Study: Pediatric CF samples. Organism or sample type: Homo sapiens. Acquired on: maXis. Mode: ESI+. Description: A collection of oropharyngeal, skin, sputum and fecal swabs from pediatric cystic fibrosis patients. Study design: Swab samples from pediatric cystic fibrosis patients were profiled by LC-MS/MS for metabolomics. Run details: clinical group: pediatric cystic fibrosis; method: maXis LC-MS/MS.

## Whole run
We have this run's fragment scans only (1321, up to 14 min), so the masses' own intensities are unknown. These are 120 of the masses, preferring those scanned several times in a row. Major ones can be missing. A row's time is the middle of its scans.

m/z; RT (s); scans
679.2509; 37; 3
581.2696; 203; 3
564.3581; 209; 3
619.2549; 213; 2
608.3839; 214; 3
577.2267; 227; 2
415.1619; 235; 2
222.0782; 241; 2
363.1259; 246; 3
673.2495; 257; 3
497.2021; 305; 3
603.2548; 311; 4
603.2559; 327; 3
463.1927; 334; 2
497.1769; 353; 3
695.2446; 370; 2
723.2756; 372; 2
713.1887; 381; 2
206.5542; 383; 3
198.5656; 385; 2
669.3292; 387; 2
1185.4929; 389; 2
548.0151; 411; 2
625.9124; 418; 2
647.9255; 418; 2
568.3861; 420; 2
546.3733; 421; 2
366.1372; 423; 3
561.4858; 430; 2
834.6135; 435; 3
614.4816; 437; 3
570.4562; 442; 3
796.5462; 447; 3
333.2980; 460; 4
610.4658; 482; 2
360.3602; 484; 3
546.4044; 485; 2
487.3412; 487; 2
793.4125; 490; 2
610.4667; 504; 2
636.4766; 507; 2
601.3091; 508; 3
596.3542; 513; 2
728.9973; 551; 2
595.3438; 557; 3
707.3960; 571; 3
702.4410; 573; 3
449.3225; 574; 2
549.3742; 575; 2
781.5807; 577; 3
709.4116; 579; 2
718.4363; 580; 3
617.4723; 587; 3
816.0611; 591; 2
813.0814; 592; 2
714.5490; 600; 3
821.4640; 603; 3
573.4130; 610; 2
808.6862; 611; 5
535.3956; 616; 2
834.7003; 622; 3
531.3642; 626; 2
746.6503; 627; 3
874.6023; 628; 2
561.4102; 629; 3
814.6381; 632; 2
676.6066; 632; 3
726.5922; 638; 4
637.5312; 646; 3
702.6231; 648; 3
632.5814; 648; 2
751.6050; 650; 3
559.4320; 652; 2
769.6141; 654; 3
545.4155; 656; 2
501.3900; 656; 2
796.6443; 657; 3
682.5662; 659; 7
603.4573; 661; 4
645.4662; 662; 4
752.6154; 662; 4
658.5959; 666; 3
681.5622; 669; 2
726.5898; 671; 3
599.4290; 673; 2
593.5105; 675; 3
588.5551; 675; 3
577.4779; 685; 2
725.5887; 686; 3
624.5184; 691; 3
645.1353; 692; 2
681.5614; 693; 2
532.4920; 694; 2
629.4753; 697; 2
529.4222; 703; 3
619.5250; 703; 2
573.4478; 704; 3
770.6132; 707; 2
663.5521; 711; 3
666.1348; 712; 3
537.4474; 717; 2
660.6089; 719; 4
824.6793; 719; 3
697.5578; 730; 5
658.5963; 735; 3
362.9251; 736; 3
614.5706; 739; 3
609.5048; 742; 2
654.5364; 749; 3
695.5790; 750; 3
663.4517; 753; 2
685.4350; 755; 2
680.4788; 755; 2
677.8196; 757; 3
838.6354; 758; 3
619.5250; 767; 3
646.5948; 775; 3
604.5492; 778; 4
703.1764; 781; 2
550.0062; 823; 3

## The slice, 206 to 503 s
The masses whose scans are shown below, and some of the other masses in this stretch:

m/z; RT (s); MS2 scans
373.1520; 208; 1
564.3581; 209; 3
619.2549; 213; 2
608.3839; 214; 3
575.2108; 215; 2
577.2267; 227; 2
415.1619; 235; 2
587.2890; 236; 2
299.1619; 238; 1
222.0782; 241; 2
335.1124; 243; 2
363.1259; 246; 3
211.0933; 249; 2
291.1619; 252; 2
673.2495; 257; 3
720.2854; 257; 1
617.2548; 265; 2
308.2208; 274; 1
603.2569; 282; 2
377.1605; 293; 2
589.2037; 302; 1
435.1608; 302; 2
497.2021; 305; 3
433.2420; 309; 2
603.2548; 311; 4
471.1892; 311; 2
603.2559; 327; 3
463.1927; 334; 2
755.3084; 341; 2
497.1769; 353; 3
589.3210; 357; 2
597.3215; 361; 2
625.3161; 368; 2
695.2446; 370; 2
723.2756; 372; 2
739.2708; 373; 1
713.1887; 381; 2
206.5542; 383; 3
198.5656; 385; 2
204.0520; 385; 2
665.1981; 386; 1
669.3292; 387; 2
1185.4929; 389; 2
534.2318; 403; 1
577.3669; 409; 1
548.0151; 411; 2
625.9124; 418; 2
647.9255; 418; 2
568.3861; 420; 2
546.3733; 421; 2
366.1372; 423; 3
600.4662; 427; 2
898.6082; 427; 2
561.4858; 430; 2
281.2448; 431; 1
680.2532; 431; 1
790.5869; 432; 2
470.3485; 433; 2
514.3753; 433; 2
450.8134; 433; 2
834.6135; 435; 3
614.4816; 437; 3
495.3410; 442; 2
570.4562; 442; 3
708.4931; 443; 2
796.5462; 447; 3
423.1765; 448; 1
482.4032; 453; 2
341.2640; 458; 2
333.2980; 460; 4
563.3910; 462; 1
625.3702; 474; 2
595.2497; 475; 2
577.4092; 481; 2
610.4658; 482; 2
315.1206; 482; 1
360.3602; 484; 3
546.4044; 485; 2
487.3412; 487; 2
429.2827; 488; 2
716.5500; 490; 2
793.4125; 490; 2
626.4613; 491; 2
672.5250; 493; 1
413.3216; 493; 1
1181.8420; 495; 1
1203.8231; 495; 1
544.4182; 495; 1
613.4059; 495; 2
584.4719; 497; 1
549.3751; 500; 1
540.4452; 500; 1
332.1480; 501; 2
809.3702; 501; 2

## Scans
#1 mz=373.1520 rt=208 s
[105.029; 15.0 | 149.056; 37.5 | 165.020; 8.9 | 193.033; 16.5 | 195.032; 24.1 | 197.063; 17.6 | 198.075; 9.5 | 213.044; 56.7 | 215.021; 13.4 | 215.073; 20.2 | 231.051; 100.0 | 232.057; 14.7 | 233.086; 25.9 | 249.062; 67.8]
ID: Likely metal adduct ion. A better scan would help confirm this.

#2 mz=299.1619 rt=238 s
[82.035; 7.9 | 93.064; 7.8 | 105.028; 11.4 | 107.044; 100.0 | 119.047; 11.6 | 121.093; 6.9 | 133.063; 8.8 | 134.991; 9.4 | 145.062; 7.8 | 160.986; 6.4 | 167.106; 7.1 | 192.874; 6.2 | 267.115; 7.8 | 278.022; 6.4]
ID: Ion formula probably C19H23O3+. This ion alone may not settle the call. Much of the strong signal is not assigned to this ion.

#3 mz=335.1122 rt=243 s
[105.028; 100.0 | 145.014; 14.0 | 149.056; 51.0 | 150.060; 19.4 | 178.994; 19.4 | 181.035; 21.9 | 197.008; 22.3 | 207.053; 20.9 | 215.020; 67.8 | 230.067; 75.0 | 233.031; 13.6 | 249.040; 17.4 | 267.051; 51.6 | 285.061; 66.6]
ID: Likely metal adduct ion.

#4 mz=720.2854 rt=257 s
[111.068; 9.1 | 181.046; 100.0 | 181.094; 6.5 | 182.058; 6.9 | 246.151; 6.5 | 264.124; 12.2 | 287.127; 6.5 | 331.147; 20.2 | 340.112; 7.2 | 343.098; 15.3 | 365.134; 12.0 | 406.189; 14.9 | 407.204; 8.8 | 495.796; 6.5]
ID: Ion formula probably C35H46NO15+. A better scan would help confirm this. Much of the strong signal is not assigned to this ion.

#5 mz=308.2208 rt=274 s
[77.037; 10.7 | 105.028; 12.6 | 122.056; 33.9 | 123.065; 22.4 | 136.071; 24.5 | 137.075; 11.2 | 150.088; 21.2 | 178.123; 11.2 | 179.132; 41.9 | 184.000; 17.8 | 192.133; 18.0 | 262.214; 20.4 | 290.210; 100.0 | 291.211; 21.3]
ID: The ion is C18H30NO3+.

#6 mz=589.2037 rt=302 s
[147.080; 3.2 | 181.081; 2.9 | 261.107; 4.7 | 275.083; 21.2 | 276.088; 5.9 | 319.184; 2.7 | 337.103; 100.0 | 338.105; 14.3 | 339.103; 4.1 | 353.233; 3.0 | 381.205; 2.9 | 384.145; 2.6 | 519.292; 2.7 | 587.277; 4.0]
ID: No confident formula. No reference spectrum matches.

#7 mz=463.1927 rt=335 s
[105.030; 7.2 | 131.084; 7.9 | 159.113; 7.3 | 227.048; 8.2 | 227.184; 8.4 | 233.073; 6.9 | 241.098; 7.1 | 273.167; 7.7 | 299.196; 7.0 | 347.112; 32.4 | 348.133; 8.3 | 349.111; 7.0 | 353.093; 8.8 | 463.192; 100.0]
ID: No confident formula. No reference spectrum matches.

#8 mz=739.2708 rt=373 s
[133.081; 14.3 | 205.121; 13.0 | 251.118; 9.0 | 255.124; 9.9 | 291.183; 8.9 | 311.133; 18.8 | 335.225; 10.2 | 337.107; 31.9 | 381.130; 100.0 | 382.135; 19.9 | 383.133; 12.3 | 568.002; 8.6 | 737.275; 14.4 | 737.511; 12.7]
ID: The ion is C40H44NaO12+.
Fragment ions: 205.121 = C13H17O2+; 311.133 = C12H23O9+; 337.107 = C20H17O5+; 381.130 = C20H22NaO6+

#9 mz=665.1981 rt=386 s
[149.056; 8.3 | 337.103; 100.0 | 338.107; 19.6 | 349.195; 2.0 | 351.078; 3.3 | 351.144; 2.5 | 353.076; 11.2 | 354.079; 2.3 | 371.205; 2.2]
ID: Ranked ion formulas (unconfirmed): C26H37N2O18+, score 0.12. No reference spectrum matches.

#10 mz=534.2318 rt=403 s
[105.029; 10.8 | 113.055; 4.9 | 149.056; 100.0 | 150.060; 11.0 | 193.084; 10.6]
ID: Ion formula probably C27H36NO10+. This ion alone may not settle the call. Much of the strong signal is not assigned to this ion.

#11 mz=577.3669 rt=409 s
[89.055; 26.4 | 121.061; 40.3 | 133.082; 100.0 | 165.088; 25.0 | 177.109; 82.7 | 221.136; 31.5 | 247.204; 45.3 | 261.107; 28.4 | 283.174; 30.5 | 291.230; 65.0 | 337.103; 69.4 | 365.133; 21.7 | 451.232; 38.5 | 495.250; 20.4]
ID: No confident formula. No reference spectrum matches.

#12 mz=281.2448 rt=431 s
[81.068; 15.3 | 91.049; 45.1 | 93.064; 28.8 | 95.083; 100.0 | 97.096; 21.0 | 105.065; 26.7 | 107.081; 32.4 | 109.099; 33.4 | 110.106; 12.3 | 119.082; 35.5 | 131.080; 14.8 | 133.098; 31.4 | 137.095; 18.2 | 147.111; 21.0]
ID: Small ions: 107.081 C3H11N2O2+. No confident formula. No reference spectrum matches.

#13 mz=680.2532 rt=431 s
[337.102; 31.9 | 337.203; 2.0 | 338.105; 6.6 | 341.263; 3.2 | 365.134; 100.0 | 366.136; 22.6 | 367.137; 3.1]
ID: Ranked ion formulas (unconfirmed): C30H43NNaO15+, score 0.12. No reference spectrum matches.

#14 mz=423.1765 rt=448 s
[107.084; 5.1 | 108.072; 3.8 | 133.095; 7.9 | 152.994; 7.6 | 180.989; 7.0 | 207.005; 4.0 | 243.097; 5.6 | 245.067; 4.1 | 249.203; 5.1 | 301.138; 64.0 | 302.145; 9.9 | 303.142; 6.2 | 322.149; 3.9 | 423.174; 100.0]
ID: Ion formula probably C23H28NaO6+. A better scan would help confirm this.

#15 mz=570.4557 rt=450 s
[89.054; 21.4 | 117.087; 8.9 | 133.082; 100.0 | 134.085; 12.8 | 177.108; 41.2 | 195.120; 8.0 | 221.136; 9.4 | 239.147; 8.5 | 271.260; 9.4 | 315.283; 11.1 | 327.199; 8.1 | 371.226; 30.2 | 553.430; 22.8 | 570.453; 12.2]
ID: The ion is C29H64NO9+. A better scan would help confirm this. Much of the strong signal is not assigned to this ion.

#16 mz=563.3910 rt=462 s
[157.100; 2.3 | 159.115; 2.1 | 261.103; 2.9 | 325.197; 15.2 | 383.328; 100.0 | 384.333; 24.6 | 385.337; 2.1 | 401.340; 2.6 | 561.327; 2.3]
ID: Likely formula C33H54O7 ([M+H]+, ion C33H55O7+).
Fragment ions: 383.328 = C27H43O+

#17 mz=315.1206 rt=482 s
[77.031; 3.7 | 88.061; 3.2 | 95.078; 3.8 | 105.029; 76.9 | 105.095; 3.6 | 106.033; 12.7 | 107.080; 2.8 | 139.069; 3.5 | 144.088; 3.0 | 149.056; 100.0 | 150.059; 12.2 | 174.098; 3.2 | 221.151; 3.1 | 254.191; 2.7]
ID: The ion is C18H19O5+. A better scan would help confirm this. Much of the strong signal is not assigned to this ion.

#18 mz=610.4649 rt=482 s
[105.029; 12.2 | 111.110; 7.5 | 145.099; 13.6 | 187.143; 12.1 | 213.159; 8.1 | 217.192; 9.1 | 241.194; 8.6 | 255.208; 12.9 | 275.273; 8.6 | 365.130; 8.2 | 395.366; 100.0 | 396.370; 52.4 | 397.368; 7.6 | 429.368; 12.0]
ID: Ion formula probably C35H64NO7+. A better scan would help confirm this. Much of the strong signal is not assigned to this ion.

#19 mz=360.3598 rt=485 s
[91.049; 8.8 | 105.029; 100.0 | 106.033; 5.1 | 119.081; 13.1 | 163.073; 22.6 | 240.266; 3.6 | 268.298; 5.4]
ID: The ion is C25H46N+. A better scan would help confirm this. Much of the strong signal is not assigned to this ion.

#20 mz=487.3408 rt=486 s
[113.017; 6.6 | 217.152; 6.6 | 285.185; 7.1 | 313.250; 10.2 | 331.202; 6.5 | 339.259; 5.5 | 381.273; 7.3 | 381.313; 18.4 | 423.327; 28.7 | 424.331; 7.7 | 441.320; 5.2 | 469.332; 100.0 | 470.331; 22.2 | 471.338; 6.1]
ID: Likely formula C30H46O5 ([M+H]+, ion C30H47O5+).
Fragment ions: 285.185 = C19H25O2+; 313.250 = C22H33O+; 381.313 = C27H41O+; 423.327 = C29H43O2+; 469.332 = C30H45O4+

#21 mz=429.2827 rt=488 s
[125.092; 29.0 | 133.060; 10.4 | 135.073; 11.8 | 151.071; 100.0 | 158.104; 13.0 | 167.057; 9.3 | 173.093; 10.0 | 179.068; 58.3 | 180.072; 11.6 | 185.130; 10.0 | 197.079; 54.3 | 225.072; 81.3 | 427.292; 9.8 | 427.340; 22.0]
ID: Ion formula probably C23H41O7+. A better scan would help confirm this. Much of the strong signal is not assigned to this ion.

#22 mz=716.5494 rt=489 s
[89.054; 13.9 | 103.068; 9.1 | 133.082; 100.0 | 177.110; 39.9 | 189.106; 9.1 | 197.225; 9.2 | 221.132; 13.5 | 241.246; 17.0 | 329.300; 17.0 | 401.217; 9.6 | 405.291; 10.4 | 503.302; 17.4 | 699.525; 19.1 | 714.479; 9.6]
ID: Ion formula probably C36H78NO12+. A better scan would help confirm this. Much of the strong signal is not assigned to this ion.

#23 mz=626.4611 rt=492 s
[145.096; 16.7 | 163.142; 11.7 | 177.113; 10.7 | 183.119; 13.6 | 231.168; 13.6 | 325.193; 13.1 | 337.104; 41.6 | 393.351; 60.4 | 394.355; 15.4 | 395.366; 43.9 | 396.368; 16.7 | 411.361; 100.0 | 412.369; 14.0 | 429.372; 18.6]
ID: Small ions: 145.096 C6H13N2O2+. No confident formula. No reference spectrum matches.

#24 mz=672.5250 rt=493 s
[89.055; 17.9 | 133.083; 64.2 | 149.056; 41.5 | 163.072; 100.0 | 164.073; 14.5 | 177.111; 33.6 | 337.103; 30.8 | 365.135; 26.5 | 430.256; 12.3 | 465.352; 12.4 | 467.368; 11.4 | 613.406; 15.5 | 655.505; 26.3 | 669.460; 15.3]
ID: Ion formula probably C34H74NO11+. A better scan would help confirm this. Much of the strong signal is not assigned to this ion.

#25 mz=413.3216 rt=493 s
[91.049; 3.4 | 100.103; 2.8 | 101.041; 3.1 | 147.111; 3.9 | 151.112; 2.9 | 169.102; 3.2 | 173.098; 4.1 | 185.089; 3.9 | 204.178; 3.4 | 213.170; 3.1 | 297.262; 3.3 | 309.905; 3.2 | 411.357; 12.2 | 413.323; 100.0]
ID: Small ions: 151.112 C10H15O+. No confident formula. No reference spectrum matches.

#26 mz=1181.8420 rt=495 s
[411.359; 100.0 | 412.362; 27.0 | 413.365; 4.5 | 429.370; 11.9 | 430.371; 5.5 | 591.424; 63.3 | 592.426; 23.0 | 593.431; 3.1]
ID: The ion is C70H117O14+. Much of the strong signal is not assigned to this ion.

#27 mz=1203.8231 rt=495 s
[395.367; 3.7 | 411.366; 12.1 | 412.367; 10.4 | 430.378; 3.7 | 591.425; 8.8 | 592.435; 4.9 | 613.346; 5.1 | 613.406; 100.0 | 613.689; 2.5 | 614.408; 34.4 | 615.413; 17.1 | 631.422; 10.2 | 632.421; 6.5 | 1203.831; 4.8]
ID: The ion is C70H116NaO14+. This ion alone may not settle the call. Much of the strong signal is not assigned to this ion.

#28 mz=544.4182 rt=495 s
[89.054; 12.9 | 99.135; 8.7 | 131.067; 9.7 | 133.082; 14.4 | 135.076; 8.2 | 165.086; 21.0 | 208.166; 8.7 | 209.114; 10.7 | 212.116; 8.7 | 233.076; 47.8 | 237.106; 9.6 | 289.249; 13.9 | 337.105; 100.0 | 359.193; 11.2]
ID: Ion formula probably C30H58NO7+. A better scan would help confirm this. Much of the strong signal is not assigned to this ion.

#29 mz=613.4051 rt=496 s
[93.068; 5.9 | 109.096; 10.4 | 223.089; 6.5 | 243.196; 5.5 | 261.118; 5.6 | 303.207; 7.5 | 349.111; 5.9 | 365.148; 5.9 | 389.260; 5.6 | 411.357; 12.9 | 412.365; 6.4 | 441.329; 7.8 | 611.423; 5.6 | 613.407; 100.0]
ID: Ion formula probably C35H58NaO7+. A better scan would help confirm this.

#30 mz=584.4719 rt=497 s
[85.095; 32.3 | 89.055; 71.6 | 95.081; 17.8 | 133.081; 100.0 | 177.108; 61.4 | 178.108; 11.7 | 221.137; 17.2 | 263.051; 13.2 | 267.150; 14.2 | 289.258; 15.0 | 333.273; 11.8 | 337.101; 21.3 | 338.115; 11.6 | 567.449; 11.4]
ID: Likely formula C30H62O9 ([M+NH4]+, ion C30H66NO9+). Much of the strong signal is not assigned to this ion.

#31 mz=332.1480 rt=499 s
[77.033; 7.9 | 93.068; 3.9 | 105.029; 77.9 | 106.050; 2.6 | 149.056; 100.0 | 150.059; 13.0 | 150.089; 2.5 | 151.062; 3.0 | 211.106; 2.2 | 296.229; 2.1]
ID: The ion is C18H22NO5+. This ion alone may not settle the call. Much of the strong signal is not assigned to this ion.

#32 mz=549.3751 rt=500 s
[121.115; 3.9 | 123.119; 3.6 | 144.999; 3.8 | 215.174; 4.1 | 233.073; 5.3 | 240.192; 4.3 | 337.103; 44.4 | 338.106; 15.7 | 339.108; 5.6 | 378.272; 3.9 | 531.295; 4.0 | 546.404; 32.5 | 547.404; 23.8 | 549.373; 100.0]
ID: Ion formula probably C30H54NaO7+. This ion alone may not settle the call. Much of the strong signal is not assigned to this ion.

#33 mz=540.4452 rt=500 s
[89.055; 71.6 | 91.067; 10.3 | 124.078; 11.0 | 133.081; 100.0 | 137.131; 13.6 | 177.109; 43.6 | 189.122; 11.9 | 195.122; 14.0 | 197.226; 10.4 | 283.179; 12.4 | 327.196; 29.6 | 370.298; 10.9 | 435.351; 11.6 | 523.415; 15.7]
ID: Likely formula C28H58O8 ([M+NH4]+, ion C28H62NO8+). Much of the strong signal is not assigned to this ion.

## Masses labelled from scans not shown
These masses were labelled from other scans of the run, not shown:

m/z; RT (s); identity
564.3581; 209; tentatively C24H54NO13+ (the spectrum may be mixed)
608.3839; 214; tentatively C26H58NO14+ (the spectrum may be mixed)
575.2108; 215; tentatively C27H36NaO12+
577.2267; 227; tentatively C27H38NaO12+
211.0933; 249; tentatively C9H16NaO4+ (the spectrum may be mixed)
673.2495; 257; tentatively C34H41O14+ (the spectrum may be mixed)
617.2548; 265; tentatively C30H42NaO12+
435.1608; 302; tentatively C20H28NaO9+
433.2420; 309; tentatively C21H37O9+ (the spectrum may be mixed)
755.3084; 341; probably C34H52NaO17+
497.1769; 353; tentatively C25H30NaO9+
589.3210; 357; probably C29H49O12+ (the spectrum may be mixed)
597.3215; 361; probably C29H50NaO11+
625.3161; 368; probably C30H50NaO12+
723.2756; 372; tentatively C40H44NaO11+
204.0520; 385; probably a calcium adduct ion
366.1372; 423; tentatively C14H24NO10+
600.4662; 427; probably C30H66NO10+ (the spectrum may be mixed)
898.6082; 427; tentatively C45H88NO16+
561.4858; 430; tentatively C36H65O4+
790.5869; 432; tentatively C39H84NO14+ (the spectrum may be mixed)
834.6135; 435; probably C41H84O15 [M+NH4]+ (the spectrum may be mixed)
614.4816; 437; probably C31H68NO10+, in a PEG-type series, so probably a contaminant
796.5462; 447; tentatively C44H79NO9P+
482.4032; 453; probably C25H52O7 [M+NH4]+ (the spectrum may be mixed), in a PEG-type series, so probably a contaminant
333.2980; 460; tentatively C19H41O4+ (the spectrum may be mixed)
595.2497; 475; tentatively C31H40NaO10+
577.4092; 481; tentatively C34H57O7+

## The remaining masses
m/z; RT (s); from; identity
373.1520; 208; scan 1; probably a metal adduct ion
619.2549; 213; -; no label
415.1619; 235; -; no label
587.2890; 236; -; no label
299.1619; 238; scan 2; tentatively C19H23O3+ (the spectrum may be mixed)
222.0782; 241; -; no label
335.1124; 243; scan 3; probably a metal adduct ion
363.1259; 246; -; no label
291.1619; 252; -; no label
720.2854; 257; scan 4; tentatively C35H46NO15+ (the spectrum may be mixed)
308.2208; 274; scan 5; probably C18H30NO3+
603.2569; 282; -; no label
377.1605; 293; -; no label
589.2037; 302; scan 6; no label
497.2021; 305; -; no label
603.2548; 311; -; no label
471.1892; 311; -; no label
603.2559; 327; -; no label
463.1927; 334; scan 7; no label
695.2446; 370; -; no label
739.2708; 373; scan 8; C40H44NaO12+
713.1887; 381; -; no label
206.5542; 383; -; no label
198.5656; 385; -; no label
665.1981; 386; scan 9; no label
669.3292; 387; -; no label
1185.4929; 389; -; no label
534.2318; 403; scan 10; tentatively C27H36NO10+ (the spectrum may be mixed)
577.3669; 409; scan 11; no label
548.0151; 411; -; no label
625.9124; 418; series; likely an ethoxylated polymer, one of a series with steps of C2H4O
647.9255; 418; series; likely an ethoxylated polymer, one of a series with steps of C2H4O
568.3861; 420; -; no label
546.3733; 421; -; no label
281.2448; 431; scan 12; no label
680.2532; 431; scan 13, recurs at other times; no label (perhaps background, or a peak's tail)
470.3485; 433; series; likely an ethoxylated polymer, one of a series with steps of C2H4O
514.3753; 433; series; likely an ethoxylated polymer, one of a series with steps of C2H4O
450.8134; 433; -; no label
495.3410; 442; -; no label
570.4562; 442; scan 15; probably C29H64NO9+ (the spectrum may be mixed), in a PEG-type series, so probably a contaminant
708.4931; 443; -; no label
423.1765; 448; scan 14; tentatively C23H28NaO6+
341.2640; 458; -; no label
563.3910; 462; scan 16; probably C33H54O7 [M+H]+
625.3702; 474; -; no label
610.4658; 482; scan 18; tentatively C35H64NO7+ (the spectrum may be mixed)
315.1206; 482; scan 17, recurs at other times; probably C18H19O5+ (the spectrum may be mixed) (perhaps background, or a peak's tail)
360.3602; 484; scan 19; probably C25H46N+ (the spectrum may be mixed)
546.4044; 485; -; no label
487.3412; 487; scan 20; probably C30H46O5 [M+H]+
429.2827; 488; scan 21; tentatively C23H41O7+ (the spectrum may be mixed)
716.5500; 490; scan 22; tentatively C36H78NO12+ (the spectrum may be mixed), in a PEG-type series, so probably a contaminant
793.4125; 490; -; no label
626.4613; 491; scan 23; no label
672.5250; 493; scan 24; tentatively C34H74NO11+ (the spectrum may be mixed), in a PEG-type series, so probably a contaminant
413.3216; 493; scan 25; no label
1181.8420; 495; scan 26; probably C70H117O14+ (the spectrum may be mixed)
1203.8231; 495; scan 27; probably C70H116NaO14+ (the spectrum may be mixed)
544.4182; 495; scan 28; tentatively C30H58NO7+ (the spectrum may be mixed)
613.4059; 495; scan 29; tentatively C35H58NaO7+
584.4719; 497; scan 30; probably C30H62O9 [M+NH4]+ (the spectrum may be mixed), in a PEG-type series, so probably a contaminant
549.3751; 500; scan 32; tentatively C30H54NaO7+ (the spectrum may be mixed)
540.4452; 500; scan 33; probably C28H58O8 [M+NH4]+ (the spectrum may be mixed), in a PEG-type series, so probably a contaminant
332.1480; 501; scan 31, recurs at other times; probably C18H22NO5+ (the spectrum may be mixed) (perhaps background, or a peak's tail)
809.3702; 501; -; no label